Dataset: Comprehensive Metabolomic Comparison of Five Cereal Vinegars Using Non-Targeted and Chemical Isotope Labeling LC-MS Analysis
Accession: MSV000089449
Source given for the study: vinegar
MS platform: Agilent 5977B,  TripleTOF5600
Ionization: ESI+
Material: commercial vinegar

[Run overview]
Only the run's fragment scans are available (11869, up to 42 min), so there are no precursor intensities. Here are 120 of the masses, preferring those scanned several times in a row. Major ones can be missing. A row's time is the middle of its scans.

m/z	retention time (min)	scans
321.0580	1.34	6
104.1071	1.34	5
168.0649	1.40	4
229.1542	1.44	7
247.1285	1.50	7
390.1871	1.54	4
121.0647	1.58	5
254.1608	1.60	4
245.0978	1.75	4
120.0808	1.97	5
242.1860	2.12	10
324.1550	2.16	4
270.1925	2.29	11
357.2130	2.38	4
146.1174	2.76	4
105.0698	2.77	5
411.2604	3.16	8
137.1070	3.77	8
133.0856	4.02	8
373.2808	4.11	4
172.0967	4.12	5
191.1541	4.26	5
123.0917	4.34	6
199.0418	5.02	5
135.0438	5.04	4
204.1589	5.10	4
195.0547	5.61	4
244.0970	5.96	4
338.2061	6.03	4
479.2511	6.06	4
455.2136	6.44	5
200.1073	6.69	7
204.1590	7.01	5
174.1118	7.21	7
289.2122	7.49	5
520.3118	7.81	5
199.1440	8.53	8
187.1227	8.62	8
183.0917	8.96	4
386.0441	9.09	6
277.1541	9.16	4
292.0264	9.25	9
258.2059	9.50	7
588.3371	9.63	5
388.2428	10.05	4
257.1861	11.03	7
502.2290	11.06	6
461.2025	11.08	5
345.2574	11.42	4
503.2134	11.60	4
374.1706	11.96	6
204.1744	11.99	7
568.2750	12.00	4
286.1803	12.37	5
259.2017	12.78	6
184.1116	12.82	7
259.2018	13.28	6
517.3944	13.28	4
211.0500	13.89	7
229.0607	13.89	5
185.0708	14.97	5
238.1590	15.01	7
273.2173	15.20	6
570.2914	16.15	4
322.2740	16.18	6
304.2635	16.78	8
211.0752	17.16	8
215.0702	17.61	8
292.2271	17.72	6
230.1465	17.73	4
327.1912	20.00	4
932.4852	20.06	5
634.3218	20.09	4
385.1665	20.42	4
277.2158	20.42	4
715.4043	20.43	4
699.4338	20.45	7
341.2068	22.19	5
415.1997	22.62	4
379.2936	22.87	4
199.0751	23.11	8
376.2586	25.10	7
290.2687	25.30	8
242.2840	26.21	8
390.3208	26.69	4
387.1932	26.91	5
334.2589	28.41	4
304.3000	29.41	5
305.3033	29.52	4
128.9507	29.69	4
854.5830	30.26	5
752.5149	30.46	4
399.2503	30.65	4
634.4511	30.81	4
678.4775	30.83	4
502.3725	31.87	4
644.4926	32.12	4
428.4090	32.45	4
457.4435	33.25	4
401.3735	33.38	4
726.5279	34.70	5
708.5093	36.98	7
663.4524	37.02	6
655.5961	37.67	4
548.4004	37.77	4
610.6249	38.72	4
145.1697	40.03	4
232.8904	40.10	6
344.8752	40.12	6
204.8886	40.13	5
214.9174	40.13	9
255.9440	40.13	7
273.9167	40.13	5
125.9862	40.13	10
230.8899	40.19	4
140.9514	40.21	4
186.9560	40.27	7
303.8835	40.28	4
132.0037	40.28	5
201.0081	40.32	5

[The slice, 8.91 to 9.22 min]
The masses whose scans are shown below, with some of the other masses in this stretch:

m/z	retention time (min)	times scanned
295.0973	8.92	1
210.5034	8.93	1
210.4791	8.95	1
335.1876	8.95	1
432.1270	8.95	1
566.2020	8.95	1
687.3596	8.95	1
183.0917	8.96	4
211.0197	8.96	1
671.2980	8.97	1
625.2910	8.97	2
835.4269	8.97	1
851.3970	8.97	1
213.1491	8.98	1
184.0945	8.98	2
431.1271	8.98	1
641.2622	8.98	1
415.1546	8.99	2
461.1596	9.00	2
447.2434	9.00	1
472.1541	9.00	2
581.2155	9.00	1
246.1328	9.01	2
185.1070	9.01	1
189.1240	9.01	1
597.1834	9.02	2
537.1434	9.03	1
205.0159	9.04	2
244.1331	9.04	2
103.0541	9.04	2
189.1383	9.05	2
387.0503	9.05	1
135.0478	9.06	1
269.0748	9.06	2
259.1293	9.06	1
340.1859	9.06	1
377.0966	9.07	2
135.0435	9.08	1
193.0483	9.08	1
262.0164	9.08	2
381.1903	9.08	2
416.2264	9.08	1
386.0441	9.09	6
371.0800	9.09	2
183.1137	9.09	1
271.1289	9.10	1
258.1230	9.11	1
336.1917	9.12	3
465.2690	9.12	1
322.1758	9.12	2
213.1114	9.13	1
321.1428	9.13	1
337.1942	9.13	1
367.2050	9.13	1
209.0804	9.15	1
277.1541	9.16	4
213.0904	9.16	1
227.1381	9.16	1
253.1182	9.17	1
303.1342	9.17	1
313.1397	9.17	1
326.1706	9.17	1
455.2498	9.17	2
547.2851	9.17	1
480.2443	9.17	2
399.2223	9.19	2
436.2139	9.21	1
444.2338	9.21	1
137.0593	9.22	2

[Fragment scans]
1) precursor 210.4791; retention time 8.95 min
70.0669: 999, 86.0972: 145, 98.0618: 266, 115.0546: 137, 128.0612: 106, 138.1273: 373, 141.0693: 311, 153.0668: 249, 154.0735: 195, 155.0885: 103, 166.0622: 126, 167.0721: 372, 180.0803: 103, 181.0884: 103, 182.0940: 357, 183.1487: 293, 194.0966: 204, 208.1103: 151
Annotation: No annotation.

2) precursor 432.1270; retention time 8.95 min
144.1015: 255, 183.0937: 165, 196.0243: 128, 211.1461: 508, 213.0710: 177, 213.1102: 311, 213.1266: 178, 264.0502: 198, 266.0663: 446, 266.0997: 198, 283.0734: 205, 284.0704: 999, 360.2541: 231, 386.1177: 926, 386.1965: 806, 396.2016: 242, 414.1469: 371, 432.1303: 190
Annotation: No annotation.

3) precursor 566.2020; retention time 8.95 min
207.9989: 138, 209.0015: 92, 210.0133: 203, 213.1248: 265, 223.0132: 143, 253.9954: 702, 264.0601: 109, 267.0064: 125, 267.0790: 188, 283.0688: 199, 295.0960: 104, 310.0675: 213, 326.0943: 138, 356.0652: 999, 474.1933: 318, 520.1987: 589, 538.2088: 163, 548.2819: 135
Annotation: Mass differences fit CO to 538.2088, CH2O2 to 520.1987.

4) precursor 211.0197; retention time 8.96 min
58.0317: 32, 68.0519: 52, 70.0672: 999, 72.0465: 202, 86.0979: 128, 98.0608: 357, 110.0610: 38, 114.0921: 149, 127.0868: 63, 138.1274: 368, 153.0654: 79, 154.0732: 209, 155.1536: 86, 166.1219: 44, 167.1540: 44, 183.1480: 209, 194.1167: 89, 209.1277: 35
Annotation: No annotation.

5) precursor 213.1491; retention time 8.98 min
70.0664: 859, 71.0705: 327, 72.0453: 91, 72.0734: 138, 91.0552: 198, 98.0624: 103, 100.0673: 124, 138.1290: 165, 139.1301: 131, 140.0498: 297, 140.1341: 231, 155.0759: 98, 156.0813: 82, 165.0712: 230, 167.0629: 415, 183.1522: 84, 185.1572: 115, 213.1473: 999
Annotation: Small ions: 138.1290 C9H16N+.

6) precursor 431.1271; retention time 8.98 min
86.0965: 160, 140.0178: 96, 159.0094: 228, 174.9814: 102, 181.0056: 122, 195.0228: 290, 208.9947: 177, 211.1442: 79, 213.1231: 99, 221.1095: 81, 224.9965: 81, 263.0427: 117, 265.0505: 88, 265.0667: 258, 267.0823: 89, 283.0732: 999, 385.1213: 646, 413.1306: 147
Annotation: Mass differences fit CH2O2 to 385.1213. Small ions: 86.0965 C5H12N+. Possible markers: 86.0965 (leucine or isoleucine immonium).

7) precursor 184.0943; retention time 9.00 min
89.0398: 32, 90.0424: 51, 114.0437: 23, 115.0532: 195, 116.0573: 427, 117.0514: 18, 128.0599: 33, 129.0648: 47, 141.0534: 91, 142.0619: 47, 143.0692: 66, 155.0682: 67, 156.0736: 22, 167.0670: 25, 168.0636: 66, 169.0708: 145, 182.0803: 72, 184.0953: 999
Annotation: Ion formula C12H11N2+; adduct and structure open. The selected precursor is its M+1 isotope peak.

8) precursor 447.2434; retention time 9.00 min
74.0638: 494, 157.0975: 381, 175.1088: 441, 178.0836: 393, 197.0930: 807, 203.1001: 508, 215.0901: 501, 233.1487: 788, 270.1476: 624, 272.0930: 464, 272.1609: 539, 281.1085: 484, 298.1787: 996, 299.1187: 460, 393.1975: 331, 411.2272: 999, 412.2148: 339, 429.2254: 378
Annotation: Unknown.

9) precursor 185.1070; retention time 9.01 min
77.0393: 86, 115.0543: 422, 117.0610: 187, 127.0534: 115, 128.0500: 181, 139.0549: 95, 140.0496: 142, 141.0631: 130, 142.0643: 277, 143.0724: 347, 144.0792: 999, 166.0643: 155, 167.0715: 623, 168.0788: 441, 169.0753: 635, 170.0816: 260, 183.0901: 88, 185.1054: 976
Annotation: Mass differences fit C2H7N to 140.0496. Small ions: 128.0500 C9H6N+, 115.0543 C9H7+, 77.0393 C6H5+.

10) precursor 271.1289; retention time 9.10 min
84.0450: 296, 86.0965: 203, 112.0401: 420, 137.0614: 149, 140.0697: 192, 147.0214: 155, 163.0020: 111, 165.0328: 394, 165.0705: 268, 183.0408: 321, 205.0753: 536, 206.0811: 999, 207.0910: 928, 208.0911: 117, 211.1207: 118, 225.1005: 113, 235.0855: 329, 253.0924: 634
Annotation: Ion formula probably C12H19N2O5+. This ion alone may not settle the call.

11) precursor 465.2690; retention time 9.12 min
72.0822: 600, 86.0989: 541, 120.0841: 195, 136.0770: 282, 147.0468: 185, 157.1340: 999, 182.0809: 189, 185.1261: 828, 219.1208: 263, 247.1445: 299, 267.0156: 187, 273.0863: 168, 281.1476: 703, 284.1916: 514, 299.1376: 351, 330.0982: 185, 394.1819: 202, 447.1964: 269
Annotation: Ion formula probably C23H37N4O6+.

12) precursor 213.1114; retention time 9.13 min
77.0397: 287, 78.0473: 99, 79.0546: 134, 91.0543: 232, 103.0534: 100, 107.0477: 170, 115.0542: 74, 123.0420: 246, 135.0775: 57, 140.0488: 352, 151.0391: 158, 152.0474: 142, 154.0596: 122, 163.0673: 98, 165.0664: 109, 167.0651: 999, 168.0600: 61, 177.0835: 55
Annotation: Ion C11H17O4+, likely [M+H]+ of C11H16O4; structure open. Much of the strong signal is not assigned to this ion.

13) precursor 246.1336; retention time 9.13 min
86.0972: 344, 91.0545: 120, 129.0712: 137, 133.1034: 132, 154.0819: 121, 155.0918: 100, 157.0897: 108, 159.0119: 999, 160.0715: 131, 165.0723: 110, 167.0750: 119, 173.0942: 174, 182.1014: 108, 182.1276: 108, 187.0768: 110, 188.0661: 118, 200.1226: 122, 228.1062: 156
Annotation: Ion formula probably C11H20NO5+. The call may need more than this one scan. Much of the strong signal is not assigned to this ion.

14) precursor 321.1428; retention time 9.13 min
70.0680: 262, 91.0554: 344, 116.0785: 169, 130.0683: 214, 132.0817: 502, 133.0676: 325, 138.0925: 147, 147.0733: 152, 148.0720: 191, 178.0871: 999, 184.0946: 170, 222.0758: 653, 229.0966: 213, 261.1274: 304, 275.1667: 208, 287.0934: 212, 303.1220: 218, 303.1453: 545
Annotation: Small ions: 138.0925 C8H12NO+, 132.0817 C9H10N+, 91.0554 C7H7+. Possible markers: 91.0554 (benzyl or tropylium).

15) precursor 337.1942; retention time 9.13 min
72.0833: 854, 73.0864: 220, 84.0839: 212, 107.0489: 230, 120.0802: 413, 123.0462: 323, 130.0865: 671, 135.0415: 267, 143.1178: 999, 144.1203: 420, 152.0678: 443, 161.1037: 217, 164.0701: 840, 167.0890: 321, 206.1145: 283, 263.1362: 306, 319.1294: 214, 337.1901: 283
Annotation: Tentatively Val-Phe-Ala, CC(NC(=O)C(Cc1ccccc1)NC(=O)C(N)C(C)C)C(=O)O or a related isomer (C17H25N3O4, [M+H]+). (p = 0.51) Likely class: Polypeptides. The selected precursor is its M+1 isotope peak.

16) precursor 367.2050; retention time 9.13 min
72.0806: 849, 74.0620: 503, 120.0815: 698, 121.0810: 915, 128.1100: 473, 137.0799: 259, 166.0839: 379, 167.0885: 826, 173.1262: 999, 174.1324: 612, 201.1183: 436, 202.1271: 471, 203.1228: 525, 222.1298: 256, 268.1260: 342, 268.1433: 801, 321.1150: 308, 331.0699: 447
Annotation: Ion formula C18H28N3O5+; adduct and structure open. The selected precursor is its M+1 isotope peak.

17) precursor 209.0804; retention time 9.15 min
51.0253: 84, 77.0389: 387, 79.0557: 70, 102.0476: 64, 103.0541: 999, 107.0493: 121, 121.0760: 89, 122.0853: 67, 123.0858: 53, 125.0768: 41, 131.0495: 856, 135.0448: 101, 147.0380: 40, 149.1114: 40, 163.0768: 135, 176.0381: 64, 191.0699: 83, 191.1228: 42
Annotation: Ion C11H13O4+, likely [M+H]+ of C11H12O4; structure open. (p = 0.92).
Peak assignments:
- 77.0389 C6H5+ loss of C5H8O4
- 103.0541 C8H7+ loss of C3H6O4
- 107.0493 C7H7O+ loss of C4H6O3
- 131.0495 C9H7O+ loss of C2H6O3
- 135.0448 C8H7O2+ loss of C3H6O2
- 163.0768 C10H11O2+ loss of CH2O2
- 191.0699 C11H11O3+ loss of H2O

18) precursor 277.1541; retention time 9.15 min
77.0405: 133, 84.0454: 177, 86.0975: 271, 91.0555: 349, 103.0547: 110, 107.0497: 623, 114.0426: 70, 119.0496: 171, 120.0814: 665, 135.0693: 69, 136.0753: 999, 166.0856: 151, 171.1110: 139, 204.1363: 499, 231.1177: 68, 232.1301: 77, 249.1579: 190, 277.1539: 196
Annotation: Ion formula C15H21N2O3+; adduct and structure open. (p = 1.00). Likely class: Carboxylic acids and derivatives.
Ranked candidates:
- 0.21 Cyclo(Tyr-Leu), CC(C)CC1NC(=O)C(Cc2ccc(O)cc2)NC1=O as [M+H]+
- 0.21 CCC(C)C1NC(=O)C(Cc2ccc(O)cc2)NC1=O as [M+H]+
- 0.03 H-Leu-Tyr-OH, CC(C)CC(N)C(=O)NC(Cc1ccc(O)cc1)C(=O)O as [M+H-H2O]+
- 0.55 not listed
Peak assignments:
- 84.0454 C4H6NO+ loss of C11H15NO2
- 86.0975 C5H12N+ loss of C10H9NO3
- 91.0555 C7H7+ loss of C8H14N2O3
- 103.0547 C8H7+ loss of C7H14N2O3
- 107.0497 C7H7O+ loss of C8H14N2O2
- 119.0496 C8H7O+ loss of C7H14N2O2
- 120.0814 C8H10N+ loss of C7H11NO3
- 136.0753 C8H10NO+ loss of C7H11NO2
- 166.0856 C9H12NO2+ loss of C6H9NO
- 249.1579 C14H21N2O2+ loss of CO
- 277.1539 C15H21N2O3+ (precursor)

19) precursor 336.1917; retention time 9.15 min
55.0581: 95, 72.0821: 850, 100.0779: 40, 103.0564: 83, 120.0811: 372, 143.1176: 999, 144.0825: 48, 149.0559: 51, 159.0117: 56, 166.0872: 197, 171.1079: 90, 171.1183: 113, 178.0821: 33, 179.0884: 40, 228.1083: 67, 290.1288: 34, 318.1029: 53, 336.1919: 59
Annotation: Ion C17H26N3O4+, likely [M+H]+ of C17H25N3O4; structure open. (p = 0.95). Likely class: Polypeptides.
Ranked candidates for C17H25N3O4 [M+H]+:
- 0.24 Ala-Val-Phe, CC(N)C(=O)NC(C(=O)NC(Cc1ccccc1)C(=O)O)C(C)C
- 0.22 Val-Ala-Phe, CC(NC(=O)C(N)C(C)C)C(=O)NC(Cc1ccccc1)C(=O)O
- 0.54 not listed
Peak assignments:
- 72.0821 C4H10N+
- 120.0811 C8H10N+
- 143.1176 C7H15N2O+ loss of C10H11NO3
- 149.0559 C4H9N2O4+ loss of C13H17N
- 166.0872 C9H12NO2+ loss of C8H14N2O2
- 171.1183 C13H15+ loss of C4H11N3O4
- 336.1919 C17H26N3O4+ (precursor)

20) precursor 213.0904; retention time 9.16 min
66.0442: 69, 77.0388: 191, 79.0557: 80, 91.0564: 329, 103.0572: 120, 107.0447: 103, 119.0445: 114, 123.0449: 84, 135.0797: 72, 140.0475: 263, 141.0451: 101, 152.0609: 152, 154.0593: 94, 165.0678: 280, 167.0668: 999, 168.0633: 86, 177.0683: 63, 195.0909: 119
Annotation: Ion formula probably C14H13O2+. Much of the strong signal is not assigned to this ion.

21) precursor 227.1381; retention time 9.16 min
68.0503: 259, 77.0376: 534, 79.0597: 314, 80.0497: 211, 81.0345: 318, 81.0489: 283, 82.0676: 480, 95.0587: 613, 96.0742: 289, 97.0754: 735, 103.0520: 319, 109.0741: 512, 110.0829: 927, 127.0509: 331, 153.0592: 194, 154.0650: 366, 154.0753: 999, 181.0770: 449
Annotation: Small ions: 81.0345 C5H5O+, 80.0497 C5H6N+, 68.0503 C4H6N+.

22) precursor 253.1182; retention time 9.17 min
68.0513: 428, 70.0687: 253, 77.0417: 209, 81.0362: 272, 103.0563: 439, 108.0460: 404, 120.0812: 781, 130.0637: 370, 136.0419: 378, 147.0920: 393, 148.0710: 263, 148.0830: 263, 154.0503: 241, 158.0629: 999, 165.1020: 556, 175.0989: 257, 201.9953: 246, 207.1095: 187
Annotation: Ion C12H17N2O4+, likely [M+H]+ of C12H16N2O4; structure open.

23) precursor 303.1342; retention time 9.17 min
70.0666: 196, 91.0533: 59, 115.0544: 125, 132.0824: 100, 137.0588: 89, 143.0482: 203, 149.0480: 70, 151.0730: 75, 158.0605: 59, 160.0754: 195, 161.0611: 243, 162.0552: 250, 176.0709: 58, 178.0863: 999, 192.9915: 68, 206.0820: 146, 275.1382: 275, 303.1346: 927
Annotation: Candidate ion formulas, none certain: C16H19N2O4+, score 0.83. Top candidate: [M+H]+ of C16H18N2O4. If C16H19N2O4+: assigned product ions: 275.1382 C15H19N2O3+, 206.0820 C11H12NO3+, 178.0863 C10H12NO2+, 176.0709 C10H10NO2+, 162.0552 C9H8NO2+, 161.0611 C10H9O2+, 160.0754 C10H10NO+, 158.0605 C10H8NO+, 143.0482 C10H7O+, 137.0588 C8H9O2+, 115.0544 C9H7+, 91.0533 C7H7+.

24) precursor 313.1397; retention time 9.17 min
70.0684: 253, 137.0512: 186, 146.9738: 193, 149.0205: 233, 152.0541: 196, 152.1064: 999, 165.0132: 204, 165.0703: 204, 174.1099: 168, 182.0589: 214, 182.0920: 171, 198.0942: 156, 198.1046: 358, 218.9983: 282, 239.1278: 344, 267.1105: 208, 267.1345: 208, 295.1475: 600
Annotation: Mass differences fit CH2O2 to 267.1345.

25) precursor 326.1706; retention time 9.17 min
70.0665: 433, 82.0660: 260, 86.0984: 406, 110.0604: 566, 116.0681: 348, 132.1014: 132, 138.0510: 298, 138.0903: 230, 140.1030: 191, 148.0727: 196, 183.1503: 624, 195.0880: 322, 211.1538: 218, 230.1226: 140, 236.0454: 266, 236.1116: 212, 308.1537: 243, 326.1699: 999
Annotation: Small ions: 82.0660 C5H8N+, 70.0665 C4H8N+. Possible markers: 70.0665 (proline immonium).

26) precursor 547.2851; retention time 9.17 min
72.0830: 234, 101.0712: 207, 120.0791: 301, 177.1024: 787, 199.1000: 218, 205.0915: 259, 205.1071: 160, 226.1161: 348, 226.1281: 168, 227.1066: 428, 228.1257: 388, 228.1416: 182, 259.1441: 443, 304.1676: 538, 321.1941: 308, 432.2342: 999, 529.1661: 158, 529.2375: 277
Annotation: Ion formula probably C26H39N6O7+. (p = 0.55).
Ranked candidates for C26H38N6O7 [M+H]+:
- 0.11 CC(C)C(NC(=O)CNC(=O)C(N)Cc1ccccc1)C(=O)NC(CCC(N)=O)C(=O)N1CCCC1C(=O)O (in silico)
- 0.89 not listed
Peak assignments:
- 101.0712 C4H9N2O+
- 177.1024 C10H13N2O+
- 226.1281 C8H20NO6+
- 227.1066 C15H15O2+
- 259.1441 C15H19N2O2+

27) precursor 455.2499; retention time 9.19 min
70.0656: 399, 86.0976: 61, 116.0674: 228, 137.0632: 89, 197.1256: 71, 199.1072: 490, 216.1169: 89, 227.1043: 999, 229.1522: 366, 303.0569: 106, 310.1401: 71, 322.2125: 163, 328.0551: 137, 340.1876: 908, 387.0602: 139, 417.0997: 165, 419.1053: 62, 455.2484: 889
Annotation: Ion C21H35N4O7+, likely [M+H]+ of C21H34N4O7; structure open. (p = 0.95). Likely class: Polypeptides.
Ranked candidates for C21H34N4O7 [M+H]+:
- 0.07 CCC(C)C(NC(=O)C(CCC(=O)O)NC(=O)C1CCCN1)C(=O)N1CCCC1C(=O)O (in silico)
- 0.04 CC(C)CC(NC(=O)C(CCC(=O)O)NC(=O)C1CCCN1)C(=O)N1CCCC1C(=O)O (in silico)
- 0.89 not listed
Peak assignments:
- 70.0656 C4H8N+
- 86.0976 C5H12N+
- 197.1256 C5H17N4O4+
- 199.1072 C9H15N2O3+
- 227.1043 C10H15N2O4+
- 310.1401 C14H20N3O5+ loss of C7H15NO2
- 322.2125 C17H28N3O3+ loss of C4H7NO4
- 340.1876 C16H26N3O5+ loss of C5H9NO2
- 455.2484 C21H35N4O7+ (precursor)

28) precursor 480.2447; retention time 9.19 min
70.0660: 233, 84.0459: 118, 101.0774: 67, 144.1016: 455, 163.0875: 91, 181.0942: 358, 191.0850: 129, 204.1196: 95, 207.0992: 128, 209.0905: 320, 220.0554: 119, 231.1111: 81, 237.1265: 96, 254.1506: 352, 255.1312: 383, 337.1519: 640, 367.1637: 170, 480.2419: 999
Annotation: Small ions: 70.0660 C4H8N+. Possible markers: 70.0660 (proline immonium).

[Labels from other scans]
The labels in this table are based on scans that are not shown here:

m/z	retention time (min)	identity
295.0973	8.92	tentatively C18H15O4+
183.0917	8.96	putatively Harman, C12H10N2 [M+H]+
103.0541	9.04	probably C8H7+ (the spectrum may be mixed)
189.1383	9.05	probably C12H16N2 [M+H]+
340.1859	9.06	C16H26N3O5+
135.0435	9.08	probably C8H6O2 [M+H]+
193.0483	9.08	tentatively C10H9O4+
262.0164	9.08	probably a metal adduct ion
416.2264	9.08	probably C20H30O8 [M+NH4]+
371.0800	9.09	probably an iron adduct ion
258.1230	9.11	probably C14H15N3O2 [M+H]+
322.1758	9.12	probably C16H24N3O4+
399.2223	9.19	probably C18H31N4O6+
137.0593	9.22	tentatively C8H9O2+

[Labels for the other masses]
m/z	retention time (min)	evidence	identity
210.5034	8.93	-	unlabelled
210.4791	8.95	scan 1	unlabelled
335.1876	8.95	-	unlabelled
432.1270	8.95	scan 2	unlabelled
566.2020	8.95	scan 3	unlabelled
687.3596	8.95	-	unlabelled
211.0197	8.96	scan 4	unlabelled
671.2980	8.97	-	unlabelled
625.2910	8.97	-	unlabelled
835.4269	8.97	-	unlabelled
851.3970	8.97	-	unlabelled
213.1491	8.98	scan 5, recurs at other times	unlabelled (perhaps background, or a peak's tail)
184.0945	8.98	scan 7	perhaps an isotope peak of C12H11N2+
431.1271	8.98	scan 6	unlabelled
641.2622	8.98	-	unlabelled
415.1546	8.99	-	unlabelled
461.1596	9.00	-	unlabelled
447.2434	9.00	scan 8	unlabelled
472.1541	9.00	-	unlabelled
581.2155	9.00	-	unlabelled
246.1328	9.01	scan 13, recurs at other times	tentatively C11H20NO5+ (the spectrum may be mixed) (perhaps background, or a peak's tail)
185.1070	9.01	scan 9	unlabelled
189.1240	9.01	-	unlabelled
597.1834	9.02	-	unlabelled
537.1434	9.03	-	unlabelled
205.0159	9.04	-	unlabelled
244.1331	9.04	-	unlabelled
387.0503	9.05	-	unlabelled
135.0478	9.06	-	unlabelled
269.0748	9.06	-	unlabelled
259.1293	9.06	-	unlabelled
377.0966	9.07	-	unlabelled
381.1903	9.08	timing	probably [M+H-H2O]+ of the molecule that gives 416.2264 (C20H30O8)
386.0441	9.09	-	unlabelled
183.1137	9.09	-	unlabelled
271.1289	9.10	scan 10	tentatively C12H19N2O5+
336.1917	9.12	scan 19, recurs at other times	probably C17H25N3O4 [M+H]+ (perhaps background, or a peak's tail)
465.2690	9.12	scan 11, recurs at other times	tentatively C23H37N4O6+ (perhaps background, or a peak's tail)
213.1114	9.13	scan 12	probably C11H16O4 [M+H]+ (the spectrum may be mixed)
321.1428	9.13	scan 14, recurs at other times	unlabelled (perhaps background, or a peak's tail)
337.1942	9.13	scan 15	perhaps an isotope peak of C17H26N3O4+
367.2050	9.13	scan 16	perhaps an isotope peak of C18H28N3O5+
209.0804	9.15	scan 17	probably C11H12O4 [M+H]+
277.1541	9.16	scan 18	C15H21N2O3+
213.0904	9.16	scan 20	tentatively C14H13O2+ (the spectrum may be mixed)
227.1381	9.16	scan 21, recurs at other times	unlabelled (perhaps background, or a peak's tail)
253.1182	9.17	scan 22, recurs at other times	probably C12H16N2O4 [M+H]+ (perhaps background, or a peak's tail)
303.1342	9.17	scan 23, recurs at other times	unlabelled (perhaps background, or a peak's tail)
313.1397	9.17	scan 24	unlabelled
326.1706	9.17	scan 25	unlabelled
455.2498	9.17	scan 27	probably C21H34N4O7 [M+H]+
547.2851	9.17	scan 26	tentatively C26H39N6O7+
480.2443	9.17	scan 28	unlabelled
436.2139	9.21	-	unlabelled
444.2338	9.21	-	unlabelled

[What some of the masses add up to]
- At 9.08 min, 2 masses probably come from one molecule, C20H30O8: 416.2264 [M+NH4]+ and 381.1903 [M+H-H2O]+.